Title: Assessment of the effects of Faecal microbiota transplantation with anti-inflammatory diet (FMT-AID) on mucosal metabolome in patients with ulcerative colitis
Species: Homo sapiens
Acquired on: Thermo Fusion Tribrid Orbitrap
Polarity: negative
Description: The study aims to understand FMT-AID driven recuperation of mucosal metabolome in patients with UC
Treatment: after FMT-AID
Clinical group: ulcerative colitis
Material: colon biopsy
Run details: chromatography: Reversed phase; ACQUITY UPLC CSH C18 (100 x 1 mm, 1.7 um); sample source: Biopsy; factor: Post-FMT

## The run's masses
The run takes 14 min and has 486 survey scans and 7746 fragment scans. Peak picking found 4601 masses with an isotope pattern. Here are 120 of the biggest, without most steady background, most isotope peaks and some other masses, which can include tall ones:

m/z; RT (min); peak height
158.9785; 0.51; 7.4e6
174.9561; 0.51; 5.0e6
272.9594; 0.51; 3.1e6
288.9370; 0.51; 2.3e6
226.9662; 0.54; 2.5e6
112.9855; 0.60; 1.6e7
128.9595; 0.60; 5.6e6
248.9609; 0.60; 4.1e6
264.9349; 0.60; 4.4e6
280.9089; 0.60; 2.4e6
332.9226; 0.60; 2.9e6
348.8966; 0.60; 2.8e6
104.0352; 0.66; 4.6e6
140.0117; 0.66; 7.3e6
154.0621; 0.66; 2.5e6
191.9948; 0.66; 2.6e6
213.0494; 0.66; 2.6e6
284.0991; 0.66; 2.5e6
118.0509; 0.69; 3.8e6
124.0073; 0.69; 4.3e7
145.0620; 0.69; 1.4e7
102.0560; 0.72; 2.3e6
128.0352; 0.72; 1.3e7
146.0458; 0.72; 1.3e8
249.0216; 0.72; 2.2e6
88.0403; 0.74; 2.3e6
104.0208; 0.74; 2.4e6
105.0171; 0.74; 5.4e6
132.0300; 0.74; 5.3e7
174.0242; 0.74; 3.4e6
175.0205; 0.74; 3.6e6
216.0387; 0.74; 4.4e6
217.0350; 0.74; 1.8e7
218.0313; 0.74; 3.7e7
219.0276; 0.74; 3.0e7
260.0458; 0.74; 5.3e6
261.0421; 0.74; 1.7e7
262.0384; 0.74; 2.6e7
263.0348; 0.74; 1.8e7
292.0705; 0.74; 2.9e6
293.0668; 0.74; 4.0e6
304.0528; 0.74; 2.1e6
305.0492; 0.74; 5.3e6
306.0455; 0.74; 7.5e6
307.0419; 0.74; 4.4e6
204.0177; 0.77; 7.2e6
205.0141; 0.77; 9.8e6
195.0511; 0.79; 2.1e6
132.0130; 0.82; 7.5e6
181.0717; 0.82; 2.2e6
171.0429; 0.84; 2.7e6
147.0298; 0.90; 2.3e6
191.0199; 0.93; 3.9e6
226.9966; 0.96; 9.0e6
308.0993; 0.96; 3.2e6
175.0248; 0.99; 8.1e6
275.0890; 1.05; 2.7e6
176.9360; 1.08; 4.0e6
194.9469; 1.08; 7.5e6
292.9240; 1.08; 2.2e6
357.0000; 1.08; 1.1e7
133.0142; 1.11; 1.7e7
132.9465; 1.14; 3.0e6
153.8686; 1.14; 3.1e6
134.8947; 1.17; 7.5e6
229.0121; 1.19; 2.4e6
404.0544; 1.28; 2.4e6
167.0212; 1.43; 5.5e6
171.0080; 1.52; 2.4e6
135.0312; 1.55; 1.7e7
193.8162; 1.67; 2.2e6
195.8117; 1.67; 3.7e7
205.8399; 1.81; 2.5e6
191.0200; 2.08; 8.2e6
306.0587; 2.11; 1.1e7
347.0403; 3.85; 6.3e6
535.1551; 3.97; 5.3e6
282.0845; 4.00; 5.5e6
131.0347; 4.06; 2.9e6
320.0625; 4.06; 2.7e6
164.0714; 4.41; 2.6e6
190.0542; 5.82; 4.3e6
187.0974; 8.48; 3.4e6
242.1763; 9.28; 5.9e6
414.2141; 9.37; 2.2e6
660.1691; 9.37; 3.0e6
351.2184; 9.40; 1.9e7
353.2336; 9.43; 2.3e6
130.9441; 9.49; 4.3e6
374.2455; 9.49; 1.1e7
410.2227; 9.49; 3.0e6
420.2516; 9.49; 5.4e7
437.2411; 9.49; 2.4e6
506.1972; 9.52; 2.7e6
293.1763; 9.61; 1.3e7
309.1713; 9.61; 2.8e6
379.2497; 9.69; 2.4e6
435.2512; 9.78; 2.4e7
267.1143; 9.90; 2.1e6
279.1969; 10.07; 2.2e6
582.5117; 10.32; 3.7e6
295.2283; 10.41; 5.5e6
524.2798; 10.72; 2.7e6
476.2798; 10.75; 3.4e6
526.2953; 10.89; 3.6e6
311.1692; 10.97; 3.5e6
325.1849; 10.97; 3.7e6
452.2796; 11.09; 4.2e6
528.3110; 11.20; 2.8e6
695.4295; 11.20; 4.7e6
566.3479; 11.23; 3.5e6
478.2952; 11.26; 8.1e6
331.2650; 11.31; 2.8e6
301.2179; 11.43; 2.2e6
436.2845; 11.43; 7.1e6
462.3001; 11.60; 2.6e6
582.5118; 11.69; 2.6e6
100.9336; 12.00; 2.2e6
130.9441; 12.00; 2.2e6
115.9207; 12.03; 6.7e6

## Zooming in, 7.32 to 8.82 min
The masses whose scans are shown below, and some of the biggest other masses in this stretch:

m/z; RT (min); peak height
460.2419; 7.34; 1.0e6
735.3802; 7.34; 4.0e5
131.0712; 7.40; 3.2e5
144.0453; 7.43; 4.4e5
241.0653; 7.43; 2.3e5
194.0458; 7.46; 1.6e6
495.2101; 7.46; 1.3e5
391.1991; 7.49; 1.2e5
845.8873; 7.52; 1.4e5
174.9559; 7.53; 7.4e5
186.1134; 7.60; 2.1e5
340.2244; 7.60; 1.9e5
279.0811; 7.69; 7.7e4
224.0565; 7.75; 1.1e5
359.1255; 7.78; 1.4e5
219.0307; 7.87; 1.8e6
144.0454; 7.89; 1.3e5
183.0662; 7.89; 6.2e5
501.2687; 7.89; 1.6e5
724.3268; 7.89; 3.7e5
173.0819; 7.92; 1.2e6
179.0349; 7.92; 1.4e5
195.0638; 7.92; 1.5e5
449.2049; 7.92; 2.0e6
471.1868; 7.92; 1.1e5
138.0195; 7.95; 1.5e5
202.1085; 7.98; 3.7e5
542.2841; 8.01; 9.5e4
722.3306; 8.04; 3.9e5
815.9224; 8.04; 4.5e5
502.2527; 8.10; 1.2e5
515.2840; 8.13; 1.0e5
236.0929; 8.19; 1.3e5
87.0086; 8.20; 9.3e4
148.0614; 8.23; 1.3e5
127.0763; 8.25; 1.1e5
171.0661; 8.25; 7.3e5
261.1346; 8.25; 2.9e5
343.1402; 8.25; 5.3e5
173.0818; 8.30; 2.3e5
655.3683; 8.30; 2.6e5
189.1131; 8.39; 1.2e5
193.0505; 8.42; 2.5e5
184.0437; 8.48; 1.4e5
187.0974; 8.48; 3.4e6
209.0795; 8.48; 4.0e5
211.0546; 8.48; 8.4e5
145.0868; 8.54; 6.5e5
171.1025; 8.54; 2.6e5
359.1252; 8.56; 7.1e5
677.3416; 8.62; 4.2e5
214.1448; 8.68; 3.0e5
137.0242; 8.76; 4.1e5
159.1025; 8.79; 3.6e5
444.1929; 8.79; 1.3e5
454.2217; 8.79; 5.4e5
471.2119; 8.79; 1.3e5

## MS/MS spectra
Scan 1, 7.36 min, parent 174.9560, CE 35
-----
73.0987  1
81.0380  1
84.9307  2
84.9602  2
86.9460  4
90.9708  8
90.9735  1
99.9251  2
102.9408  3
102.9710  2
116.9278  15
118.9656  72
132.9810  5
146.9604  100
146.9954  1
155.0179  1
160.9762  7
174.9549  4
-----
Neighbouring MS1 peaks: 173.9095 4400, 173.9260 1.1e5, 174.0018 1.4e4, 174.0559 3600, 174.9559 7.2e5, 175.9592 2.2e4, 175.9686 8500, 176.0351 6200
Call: Probably not a sample metabolite as such: calcium adduct ion, CaC3H3O6-.

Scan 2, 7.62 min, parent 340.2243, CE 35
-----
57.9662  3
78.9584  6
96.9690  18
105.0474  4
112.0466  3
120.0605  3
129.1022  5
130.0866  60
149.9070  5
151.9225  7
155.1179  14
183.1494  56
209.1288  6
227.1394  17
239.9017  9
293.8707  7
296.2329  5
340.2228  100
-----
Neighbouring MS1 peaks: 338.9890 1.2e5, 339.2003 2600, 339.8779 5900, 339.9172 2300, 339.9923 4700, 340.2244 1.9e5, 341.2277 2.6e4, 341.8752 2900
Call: [M-H]- of C17H31N3O4; a weak lead is diprotin A, CCC(C)C(N)C(=O)N1CCCC1C(=O)NC(C(=O)O)C(C)CC or something close to it.
Peak assignments:
m/z 340.2228 C17H30N3O4- precursor
m/z 296.2329 C16H30N3O2- (loss of CO2)
m/z 227.1394 C11H19N2O3-
m/z 209.1288 C11H17N2O2-
m/z 183.1494 C10H19N2O-
m/z 155.1179 C8H15N2O-
m/z 130.0866 C6H12NO2-
m/z 129.1022 C6H13N2O-

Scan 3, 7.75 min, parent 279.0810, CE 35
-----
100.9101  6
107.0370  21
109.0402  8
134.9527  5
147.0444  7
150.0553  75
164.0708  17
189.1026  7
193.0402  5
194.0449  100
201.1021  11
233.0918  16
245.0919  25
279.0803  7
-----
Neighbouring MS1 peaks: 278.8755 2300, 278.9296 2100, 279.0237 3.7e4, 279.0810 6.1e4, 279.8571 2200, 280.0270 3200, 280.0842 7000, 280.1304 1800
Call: Losses from the precursor: H2S to 245.0919.

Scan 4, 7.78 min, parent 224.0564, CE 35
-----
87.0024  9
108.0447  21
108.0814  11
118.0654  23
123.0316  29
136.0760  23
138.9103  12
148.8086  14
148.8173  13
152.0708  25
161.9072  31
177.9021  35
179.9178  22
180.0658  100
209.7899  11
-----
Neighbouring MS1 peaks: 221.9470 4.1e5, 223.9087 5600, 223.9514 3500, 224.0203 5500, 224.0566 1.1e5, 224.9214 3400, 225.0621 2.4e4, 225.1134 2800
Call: C10H10NO5-; most likely C10H11NO5 as [M-H]-. No structure assigned.
Peak assignments:
m/z 180.0658 C9H10NO3- (loss of CO2)
m/z 152.0708 C8H10NO2- (loss of C2O3)
m/z 136.0760 C8H10NO- (loss of C2O4)
m/z 123.0316 C6H5NO2-•
m/z 118.0654 C8H8N-
m/z 108.0814 C7H10N-
m/z 108.0447 C6H6NO-
Chance of each structure for C10H11NO5 [M-H]-:
0.31 3-[4-(carboxymethyl)-5-formyl-1H-pyrrol-3-yl]propanoic acid, O=Cc1[nH]cc(CCC(=O)O)c1CC(=O)O
0.10 3-[4-(carboxymethyl)-2-formyl-1H-pyrrol-3-yl]propanoic acid, O=Cc1[nH]cc(CC(=O)O)c1CCC(=O)O
0.06 CC1(C(=O)O)CC(=CC=O)C=C(C(=O)O)N1
0.04 Cc1c(C(=O)O)[nH]c(C=O)c1CCC(=O)O
0.49 other

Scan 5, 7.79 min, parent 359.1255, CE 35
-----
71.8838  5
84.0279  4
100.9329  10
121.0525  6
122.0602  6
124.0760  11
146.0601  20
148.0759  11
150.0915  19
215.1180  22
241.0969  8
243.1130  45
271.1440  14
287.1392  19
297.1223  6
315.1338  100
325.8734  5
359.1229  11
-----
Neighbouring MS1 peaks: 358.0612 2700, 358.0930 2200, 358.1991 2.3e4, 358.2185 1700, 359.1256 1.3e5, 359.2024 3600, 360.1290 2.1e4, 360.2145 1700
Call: C18H19N2O6-; most likely C18H20N2O6 as [M-H]-. No structure assigned. Likely class: Tetrapyrroles and derivatives.
Peak assignments:
m/z 359.1229 C18H19N2O6- precursor
m/z 315.1338 C17H19N2O4- (loss of CO2)
m/z 297.1223 C17H17N2O3- (loss of CH2O3)
m/z 287.1392 C16H19N2O3- (loss of C2O3)
m/z 271.1440 C16H19N2O2- (loss of C2O4)
m/z 243.1130 C14H15N2O2-
m/z 241.0969 C14H13N2O2-
m/z 215.1180 C13H15N2O-
m/z 150.0915 C9H12NO-
m/z 148.0759 C9H10NO-
m/z 146.0601 C9H8NO-
m/z 124.0760 C7H10NO-
m/z 122.0602 C7H8NO-
Chance of each structure for C18H20N2O6 [M-H]-:
0.12 CC1=C(CCC(=O)O)C(=Cc2[nH]c(C=O)c(C)c2CCC(=O)O)NC1=O (in silico)
0.88 other

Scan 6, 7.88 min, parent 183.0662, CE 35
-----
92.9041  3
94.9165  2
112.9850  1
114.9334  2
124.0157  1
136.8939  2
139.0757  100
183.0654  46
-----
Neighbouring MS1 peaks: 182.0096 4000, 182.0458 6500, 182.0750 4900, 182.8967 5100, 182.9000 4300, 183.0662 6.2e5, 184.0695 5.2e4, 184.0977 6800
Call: C9H11O4-; most likely C9H12O4 as [M-H]-. No structure assigned.
Peak assignments:
m/z 183.0654 C9H11O4- precursor
m/z 139.0757 C8H11O2- (loss of CO2)
Chance of each structure for C9H12O4 [M-H]-:
0.21 bicyclo[2.2.1]heptane-2,3-dicarboxylic acid, O=C(O)C1C2CCC(C2)C1C(=O)O
0.03 1-methylcyclohex-4-ene-1,2-dicarboxylic acid, CC1(C(=O)O)CC=CCC1C(=O)O
0.76 other

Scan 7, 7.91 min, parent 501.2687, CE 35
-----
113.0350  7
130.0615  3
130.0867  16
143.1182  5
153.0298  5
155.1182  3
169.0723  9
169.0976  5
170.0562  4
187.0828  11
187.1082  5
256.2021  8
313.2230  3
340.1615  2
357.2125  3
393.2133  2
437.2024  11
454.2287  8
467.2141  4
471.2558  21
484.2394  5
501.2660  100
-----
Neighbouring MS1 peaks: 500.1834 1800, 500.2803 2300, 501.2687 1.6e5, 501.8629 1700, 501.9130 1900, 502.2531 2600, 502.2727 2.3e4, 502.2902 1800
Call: Ion formula probably C21H37N6O8-.
Peak assignments:
m/z 501.2660 C21H37N6O8- precursor
m/z 484.2394 C21H34N5O8- (loss of NH3)
m/z 471.2558 C20H35N6O7- (loss of CH2O)
m/z 454.2287 C20H32N5O7- (loss of CH5NO)
m/z 437.2024 C20H29N4O7-
m/z 393.2133 C19H29N4O5-
m/z 357.2125 C16H29N4O5-
m/z 340.1615 C14H22N5O5-
m/z 313.2230 C15H29N4O3-
m/z 256.2021 C13H26N3O2-
m/z 187.1082 C8H15N2O3-
m/z 187.0828 C6H11N4O3-
m/z 170.0562 C6H8N3O3-
m/z 169.0976 C8H13N2O2-
m/z 169.0723 C6H9N4O2-
m/z 155.1182 C8H15N2O-
m/z 153.0298 C6H5N2O3-
m/z 143.1182 C7H15N2O-
m/z 130.0867 C6H12NO2-
m/z 130.0615 C4H8N3O2-
m/z 113.0350 C4H5N2O2-

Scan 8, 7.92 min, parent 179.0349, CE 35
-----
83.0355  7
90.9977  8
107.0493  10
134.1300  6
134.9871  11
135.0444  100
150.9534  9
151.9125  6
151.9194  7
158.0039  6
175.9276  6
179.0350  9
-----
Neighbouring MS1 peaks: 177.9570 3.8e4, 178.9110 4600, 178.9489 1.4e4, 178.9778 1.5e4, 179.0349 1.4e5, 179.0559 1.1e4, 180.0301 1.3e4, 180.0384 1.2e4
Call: C9H7O4-; most likely C9H8O4 as [M-H]-. No structure assigned.
Peak assignments:
m/z 179.0350 C9H7O4- precursor
m/z 135.0444 C8H7O2- (loss of CO2)
m/z 107.0493 C7H7O- (loss of C2O3)

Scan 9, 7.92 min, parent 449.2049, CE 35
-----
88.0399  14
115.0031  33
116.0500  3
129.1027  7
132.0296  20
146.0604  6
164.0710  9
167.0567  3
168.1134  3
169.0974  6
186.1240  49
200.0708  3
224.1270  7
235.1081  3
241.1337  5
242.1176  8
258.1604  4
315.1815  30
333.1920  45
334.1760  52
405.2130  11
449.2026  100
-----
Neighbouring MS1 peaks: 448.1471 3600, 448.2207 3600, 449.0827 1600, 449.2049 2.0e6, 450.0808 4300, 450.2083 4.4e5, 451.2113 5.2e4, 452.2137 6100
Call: C21H29N4O7-; most likely C21H30N4O7 as [M-H]-. No structure assigned. Likely class: Polypeptides.
Peak assignments:
m/z 449.2026 C21H29N4O7- precursor
m/z 405.2130 C20H29N4O5- (loss of CO2)
m/z 334.1760 C17H24N3O4-
m/z 333.1920 C17H25N4O3-
m/z 315.1815 C17H23N4O2-
m/z 258.1604 C15H20N3O-
m/z 242.1176 C15H16NO2-
m/z 241.1337 C15H17N2O-
m/z 235.1081 C12H15N2O3-
m/z 224.1270 C10H16N4O2-•
m/z 200.0708 C12H10NO2-
m/z 186.1240 C8H16N3O2-
m/z 169.0974 C8H13N2O2-
m/z 168.1134 C8H14N3O-
m/z 167.0567 C6H7N4O2-
m/z 164.0710 C9H10NO2-
m/z 146.0604 C9H8NO-
m/z 132.0296 C4H6NO4-
m/z 129.1027 C6H13N2O-
m/z 116.0500 C8H6N-
m/z 115.0031 C4H3O4-
m/z 88.0399 C3H6NO2-

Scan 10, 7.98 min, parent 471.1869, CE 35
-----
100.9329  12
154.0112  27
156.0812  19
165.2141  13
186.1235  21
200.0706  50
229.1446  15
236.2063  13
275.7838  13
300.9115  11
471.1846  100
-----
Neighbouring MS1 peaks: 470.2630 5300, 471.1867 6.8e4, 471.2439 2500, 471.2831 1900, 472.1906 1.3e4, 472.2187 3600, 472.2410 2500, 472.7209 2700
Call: Appears at about the same time as scan 9, and the two masses fit one molecule, C21H30N4O7, as [M-H]- there and [M+Na-2H]- here. So this ion is probably C21H28N4NaO7-.
Peak assignments:
m/z 471.1846 C21H28N4NaO7- precursor
m/z 229.1446 C13H17N4-
m/z 200.0706 C12H10NO2-
m/z 186.1235 C8H16N3O2-
m/z 156.0812 C11H10N-
m/z 154.0112 C4H5NNaO4-

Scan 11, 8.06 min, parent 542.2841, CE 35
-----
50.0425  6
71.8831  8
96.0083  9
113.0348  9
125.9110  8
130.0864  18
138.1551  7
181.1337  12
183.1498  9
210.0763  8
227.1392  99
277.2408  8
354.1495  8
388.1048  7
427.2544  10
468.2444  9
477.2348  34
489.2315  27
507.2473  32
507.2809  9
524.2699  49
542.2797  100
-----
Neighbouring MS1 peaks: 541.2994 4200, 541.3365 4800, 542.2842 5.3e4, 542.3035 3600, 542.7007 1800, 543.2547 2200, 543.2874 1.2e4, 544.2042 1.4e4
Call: C24H40N5O9-; most likely C24H41N5O9 as [M-H]-. No structure assigned. Likely class: Polypeptides.
Peak assignments:
m/z 542.2797 C24H40N5O9- precursor
m/z 524.2699 C24H38N5O8- (loss of H2O)
m/z 489.2315 C24H33N4O7- (loss of 2 H2O + NH3)
m/z 477.2348 C23H33N4O7-
m/z 468.2444 C21H34N5O7- (loss of C3H6O2)
m/z 427.2544 C20H35N4O6-
m/z 354.1495 C12H24N3O9-
m/z 227.1392 C11H19N2O3-
m/z 210.0763 C10H12NO4-
m/z 183.1498 C10H19N2O-
m/z 181.1337 C10H17N2O-
m/z 130.0864 C6H12NO2-
m/z 113.0348 C4H5N2O2-
m/z 96.0083 C4H2NO2-

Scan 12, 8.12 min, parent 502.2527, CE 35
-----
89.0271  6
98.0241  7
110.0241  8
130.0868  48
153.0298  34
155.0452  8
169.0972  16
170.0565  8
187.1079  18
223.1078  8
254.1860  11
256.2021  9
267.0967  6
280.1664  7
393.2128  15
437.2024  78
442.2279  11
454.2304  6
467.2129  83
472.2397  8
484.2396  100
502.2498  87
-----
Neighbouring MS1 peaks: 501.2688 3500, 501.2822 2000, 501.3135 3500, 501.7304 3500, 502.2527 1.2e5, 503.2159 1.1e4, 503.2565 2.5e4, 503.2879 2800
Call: Composition C21H36N5O9-; not identified further.
Peak assignments:
m/z 502.2498 C21H36N5O9- precursor
m/z 484.2396 C21H34N5O8- (loss of H2O)
m/z 472.2397 C20H34N5O8- (loss of CH2O)
m/z 467.2129 C21H31N4O8- (loss of H2O + NH3)
m/z 442.2279 C19H32N5O7- (loss of C2H4O2)
m/z 437.2024 C20H29N4O7-
m/z 393.2128 C19H29N4O5-
m/z 267.0967 C12H15N2O5-
m/z 256.2021 C13H26N3O2-
m/z 254.1860 C13H24N3O2-
m/z 223.1078 C11H15N2O3-
m/z 187.1079 C8H15N2O3-
m/z 170.0565 C6H8N3O3-
m/z 169.0972 C8H13N2O2-
m/z 155.0452 C6H7N2O3-
m/z 153.0298 C6H5N2O3-
m/z 130.0868 C6H12NO2-
m/z 110.0241 C5H4NO2-
m/z 98.0241 C4H4NO2-

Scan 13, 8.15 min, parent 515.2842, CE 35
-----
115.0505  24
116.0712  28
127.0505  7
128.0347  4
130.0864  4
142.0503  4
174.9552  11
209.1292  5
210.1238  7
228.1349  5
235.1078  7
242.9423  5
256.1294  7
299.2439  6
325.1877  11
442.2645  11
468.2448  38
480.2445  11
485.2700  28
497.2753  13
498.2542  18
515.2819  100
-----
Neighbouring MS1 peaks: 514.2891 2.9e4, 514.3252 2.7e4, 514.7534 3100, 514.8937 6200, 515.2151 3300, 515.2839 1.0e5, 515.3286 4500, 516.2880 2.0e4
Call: C22H39N6O8-; most likely C22H40N6O8 as [M-H]-. No structure assigned. Likely class: Carboxylic acids and derivatives.
Peak assignments:
m/z 515.2819 C22H39N6O8- precursor
m/z 498.2542 C22H36N5O8- (loss of NH3)
m/z 485.2700 C21H37N6O7- (loss of CH2O)
m/z 480.2445 C22H34N5O7- (loss of H2O + NH3)
m/z 468.2448 C21H34N5O7- (loss of CH5NO)
m/z 442.2645 C20H36N5O6- (loss of C2H3NO2)
m/z 299.2439 C15H31N4O2-
m/z 256.1294 C11H18N3O4-
m/z 235.1078 C12H15N2O3-
m/z 228.1349 C10H18N3O3-
m/z 210.1238 C10H16N3O2-
m/z 209.1292 C11H17N2O2-
m/z 142.0503 C6H8NO3-
m/z 130.0864 C6H12NO2-
m/z 128.0347 C5H6NO3-
m/z 127.0505 C5H7N2O2-
m/z 116.0712 C5H10NO2-
m/z 115.0505 C4H7N2O2-

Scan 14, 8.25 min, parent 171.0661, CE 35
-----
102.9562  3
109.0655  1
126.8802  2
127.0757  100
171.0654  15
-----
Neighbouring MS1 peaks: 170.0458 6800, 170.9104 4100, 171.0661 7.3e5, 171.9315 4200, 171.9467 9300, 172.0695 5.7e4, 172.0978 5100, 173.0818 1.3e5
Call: C8H11O4-; most likely C8H12O4 as [M-H]-. No structure assigned.
Peak assignments:
m/z 171.0654 C8H11O4- precursor
m/z 127.0757 C7H11O2- (loss of CO2)
Chance of each structure for C8H12O4 [M-H]-:
0.20 1,4-Cyclohexanedicarboxylic acid, O=C(O)C1CCC(C(=O)O)CC1
0.07 cyclohexane-1,1-dicarboxylic acid, O=C(O)C1(C(=O)O)CCCCC1
0.06 1,2-Cyclohexanedicarboxylic acid, O=C(O)C1CCCCC1C(=O)O
0.05 1,3-Cyclohexanedicarboxylic acid, O=C(O)C1CCCC(C(=O)O)C1
0.62 other

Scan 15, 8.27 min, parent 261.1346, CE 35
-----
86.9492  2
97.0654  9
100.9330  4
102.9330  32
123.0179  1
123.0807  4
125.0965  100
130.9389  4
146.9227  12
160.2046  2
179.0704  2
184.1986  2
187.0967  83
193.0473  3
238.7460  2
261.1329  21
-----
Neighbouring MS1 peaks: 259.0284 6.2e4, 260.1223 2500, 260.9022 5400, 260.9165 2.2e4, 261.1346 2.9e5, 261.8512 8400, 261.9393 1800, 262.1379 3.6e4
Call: Composition C12H21O6-; not identified further.
Peak assignments:
m/z 261.1329 C12H21O6- precursor
m/z 187.0967 C9H15O4- (loss of C3H6O2)
m/z 125.0965 C8H13O-
m/z 97.0654 C6H9O-

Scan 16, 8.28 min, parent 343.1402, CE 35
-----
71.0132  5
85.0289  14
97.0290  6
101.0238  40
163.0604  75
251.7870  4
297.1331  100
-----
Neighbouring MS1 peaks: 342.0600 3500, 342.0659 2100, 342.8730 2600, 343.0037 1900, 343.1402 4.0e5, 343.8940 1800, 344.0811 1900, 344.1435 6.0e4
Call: Composition C16H23O8-; not identified further.
Peak assignments:
m/z 297.1331 C15H21O6- (loss of CH2O2)
m/z 163.0604 C6H11O5-
m/z 101.0238 C4H5O3-
m/z 97.0290 C5H5O2-
m/z 85.0289 C4H5O2-
m/z 71.0132 C3H3O2-

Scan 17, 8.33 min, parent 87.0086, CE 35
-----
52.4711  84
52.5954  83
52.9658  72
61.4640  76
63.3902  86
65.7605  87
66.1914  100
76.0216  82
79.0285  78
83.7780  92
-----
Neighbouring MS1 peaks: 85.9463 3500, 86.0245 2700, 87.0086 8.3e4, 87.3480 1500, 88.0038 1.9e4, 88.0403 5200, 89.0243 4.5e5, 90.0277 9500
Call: Composition C3H3O3-; not identified further. Possibly formed in the source. Some main peaks are unassigned, so the spectrum may be mixed.

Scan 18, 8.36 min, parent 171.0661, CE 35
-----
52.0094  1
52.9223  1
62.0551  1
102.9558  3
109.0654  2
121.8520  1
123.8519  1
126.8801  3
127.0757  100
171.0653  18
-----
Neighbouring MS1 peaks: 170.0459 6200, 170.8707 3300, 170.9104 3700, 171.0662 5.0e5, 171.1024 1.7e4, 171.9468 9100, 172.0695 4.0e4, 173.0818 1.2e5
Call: C8H11O4-; most likely C8H12O4 as [M-H]-. No structure assigned.
Peak assignments:
m/z 171.0653 C8H11O4- precursor
m/z 127.0757 C7H11O2- (loss of CO2)
Chance of each structure for C8H12O4 [M-H]-:
0.20 1,4-Cyclohexanedicarboxylic acid, O=C(O)C1CCC(C(=O)O)CC1
0.07 cyclohexane-1,1-dicarboxylic acid, O=C(O)C1(C(=O)O)CCCCC1
0.06 1,2-Cyclohexanedicarboxylic acid, O=C(O)C1CCCCC1C(=O)O
0.05 1,3-Cyclohexanedicarboxylic acid, O=C(O)C1CCCC(C(=O)O)C1
0.62 other

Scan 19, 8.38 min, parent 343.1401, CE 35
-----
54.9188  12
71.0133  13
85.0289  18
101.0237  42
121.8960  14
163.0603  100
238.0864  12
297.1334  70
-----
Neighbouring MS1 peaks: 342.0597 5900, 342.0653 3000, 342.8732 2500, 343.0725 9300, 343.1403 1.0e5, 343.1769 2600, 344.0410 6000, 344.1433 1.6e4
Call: Composition C16H23O8-; not identified further.
Peak assignments:
m/z 297.1334 C15H21O6- (loss of CH2O2)
m/z 163.0603 C6H11O5-
m/z 101.0237 C4H5O3-
m/z 85.0289 C4H5O2-
m/z 71.0133 C3H3O2-

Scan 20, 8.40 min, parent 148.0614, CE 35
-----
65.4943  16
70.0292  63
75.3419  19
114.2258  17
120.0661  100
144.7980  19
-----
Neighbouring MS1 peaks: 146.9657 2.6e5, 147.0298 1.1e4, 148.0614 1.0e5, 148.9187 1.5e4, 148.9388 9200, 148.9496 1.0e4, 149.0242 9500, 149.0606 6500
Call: Ion formula probably C5H10NO4-.
Peak assignments:
m/z 120.0661 C4H10NO3- (loss of CO)
m/z 70.0292 C3H4NO- (loss of C2H6O3)
Chance of each structure for C5H11NO4 [M-H]-:
0.19 N-[1,3-dihydroxy-2-(hydroxymethyl)propan-2-yl]formamide, O=CNC(CO)(CO)CO
0.04 N-(2,3,4-trihydroxybutyl)formamide, O=CNCC(O)C(O)CO
0.77 other

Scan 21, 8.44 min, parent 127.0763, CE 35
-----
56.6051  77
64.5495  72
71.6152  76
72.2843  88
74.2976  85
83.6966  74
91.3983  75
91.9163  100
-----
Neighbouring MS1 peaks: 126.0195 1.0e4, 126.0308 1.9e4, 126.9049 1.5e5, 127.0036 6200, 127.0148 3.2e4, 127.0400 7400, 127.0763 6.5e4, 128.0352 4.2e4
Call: Elutes with scan 14, whose fragments include this mass, so it may be a piece broken off in the ion source. Going by this scan only: Ion formula probably C7H11O2-. A better scan would help confirm this. The spectrum may be mixed.

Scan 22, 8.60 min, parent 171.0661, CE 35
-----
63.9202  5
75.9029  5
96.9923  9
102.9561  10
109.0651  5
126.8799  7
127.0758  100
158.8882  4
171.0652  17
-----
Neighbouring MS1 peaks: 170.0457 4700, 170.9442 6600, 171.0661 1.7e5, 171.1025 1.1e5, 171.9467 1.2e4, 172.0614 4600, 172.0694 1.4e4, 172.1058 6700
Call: C8H11O4-; most likely C8H12O4 as [M-H]-. No structure assigned.
Peak assignments:
m/z 171.0652 C8H11O4- precursor
m/z 127.0758 C7H11O2- (loss of CO2)
m/z 109.0651 C7H9O- (loss of CH2O3)
m/z 96.9923 C4HO3- (loss of C4H10O)
Chance of each structure for C8H12O4 [M-H]-:
0.20 1,4-Cyclohexanedicarboxylic acid, O=C(O)C1CCC(C(=O)O)CC1
0.07 cyclohexane-1,1-dicarboxylic acid, O=C(O)C1(C(=O)O)CCCCC1
0.06 1,2-Cyclohexanedicarboxylic acid, O=C(O)C1CCCCC1C(=O)O
0.05 1,3-Cyclohexanedicarboxylic acid, O=C(O)C1CCCC(C(=O)O)C1
0.62 other

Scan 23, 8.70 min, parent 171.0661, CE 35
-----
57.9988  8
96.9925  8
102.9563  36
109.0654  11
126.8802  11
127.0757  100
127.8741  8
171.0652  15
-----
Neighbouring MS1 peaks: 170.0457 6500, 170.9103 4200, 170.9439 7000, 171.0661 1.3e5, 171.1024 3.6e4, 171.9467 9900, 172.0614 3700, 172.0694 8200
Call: C8H11O4-; most likely C8H12O4 as [M-H]-. No structure assigned.
Peak assignments:
m/z 171.0652 C8H11O4- precursor
m/z 127.0757 C7H11O2- (loss of CO2)
m/z 109.0654 C7H9O- (loss of CH2O3)
m/z 96.9925 C4HO3- (loss of C4H10O)
Chance of each structure for C8H12O4 [M-H]-:
0.19 1,4-Cyclohexanedicarboxylic acid, O=C(O)C1CCC(C(=O)O)CC1
0.07 cyclohexane-1,1-dicarboxylic acid, O=C(O)C1(C(=O)O)CCCCC1
0.06 1,2-Cyclohexanedicarboxylic acid, O=C(O)C1CCCCC1C(=O)O
0.05 1,3-Cyclohexanedicarboxylic acid, O=C(O)C1CCCC(C(=O)O)C1
0.63 other

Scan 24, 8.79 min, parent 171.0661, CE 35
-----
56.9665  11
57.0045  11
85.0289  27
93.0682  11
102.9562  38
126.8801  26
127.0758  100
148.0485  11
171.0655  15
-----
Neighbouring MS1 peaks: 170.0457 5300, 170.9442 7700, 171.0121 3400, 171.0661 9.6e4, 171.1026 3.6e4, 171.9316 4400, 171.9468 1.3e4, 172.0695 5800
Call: Composition C8H11O4-; not identified further.
Peak assignments:
m/z 171.0655 C8H11O4- precursor
m/z 127.0758 C7H11O2- (loss of CO2)
m/z 85.0289 C4H5O2- (loss of C4H6O2)

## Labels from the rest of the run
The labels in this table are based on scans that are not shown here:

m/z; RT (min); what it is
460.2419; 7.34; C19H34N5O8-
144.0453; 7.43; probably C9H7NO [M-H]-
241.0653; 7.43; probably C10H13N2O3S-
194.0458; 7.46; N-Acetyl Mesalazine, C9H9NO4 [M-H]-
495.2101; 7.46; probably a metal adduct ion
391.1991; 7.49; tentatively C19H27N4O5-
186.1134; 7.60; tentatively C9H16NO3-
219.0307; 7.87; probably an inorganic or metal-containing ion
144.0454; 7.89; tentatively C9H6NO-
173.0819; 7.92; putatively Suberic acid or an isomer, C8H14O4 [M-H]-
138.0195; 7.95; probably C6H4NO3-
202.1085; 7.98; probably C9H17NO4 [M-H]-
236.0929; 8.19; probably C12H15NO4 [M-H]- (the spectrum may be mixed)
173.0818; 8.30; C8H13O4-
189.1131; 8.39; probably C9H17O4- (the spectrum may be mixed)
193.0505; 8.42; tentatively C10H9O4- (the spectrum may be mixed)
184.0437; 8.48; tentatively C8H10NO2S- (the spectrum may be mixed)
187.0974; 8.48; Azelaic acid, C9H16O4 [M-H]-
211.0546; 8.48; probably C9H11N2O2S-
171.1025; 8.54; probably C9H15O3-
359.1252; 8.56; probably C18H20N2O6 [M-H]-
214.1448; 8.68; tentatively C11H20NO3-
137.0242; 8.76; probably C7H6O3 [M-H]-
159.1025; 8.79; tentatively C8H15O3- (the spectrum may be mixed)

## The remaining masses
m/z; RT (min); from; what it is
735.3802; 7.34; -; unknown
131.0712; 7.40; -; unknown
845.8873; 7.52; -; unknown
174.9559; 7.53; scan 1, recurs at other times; probably a calcium adduct ion (perhaps background, or a peak's tail)
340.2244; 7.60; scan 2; tentatively diprotin A or an isomer, C17H31N3O4 [M-H]-
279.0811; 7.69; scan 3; unknown
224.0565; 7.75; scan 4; probably C10H11NO5 [M-H]-
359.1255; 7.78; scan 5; probably C18H20N2O6 [M-H]-
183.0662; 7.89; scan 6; probably C9H12O4 [M-H]-
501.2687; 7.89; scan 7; tentatively C21H37N6O8-
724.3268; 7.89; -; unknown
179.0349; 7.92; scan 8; probably C9H8O4 [M-H]-
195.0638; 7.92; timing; probably [M+Na-2H]- of the molecule that gives 173.0819 (putatively Suberic acid or an isomer)
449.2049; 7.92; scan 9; probably C21H30N4O7 [M-H]-
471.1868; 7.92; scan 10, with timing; probably [M+Na-2H]- of the molecule that gives 449.2049 (C21H30N4O7)
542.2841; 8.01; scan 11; probably C24H41N5O9 [M-H]-
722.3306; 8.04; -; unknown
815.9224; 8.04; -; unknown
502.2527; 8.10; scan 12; C21H36N5O9-
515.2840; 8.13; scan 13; probably C22H40N6O8 [M-H]-
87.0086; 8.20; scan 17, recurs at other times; probably C3H3O3- (the spectrum may be mixed) (perhaps background, or a peak's tail)
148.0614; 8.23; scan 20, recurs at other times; tentatively C5H10NO4- (perhaps background, or a peak's tail)
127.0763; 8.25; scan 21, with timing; C7H11O2-, probably an in-source fragment of the molecule that gives 171.0661 (C8H12O4)
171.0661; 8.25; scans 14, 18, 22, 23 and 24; probably C8H12O4 [M-H]-
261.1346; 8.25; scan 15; C12H21O6-
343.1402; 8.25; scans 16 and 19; C16H23O8-
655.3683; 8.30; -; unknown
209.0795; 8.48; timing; probably [M+Na-2H]- of the molecule that gives 187.0974 (Azelaic acid)
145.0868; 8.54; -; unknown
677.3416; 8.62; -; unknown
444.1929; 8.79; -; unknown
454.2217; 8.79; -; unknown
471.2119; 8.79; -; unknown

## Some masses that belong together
- At 7.92 min, 2 masses probably come from one molecule, putatively Suberic acid or an isomer (C8H14O4): 173.0819 [M-H]- and 195.0638 [M+Na-2H]-.
- At 7.92 min, 2 masses probably come from one molecule, C21H30N4O7: 449.2049 [M-H]- and 471.1868 [M+Na-2H]-.
- At 8.25 min, 2 masses probably come from one molecule, C8H12O4: 171.0661 [M-H]- and 127.0763 fragment.
- At 8.48 min, 2 masses probably come from one molecule, Azelaic acid (C9H16O4): 187.0974 [M-H]- and 209.0795 [M+Na-2H]-.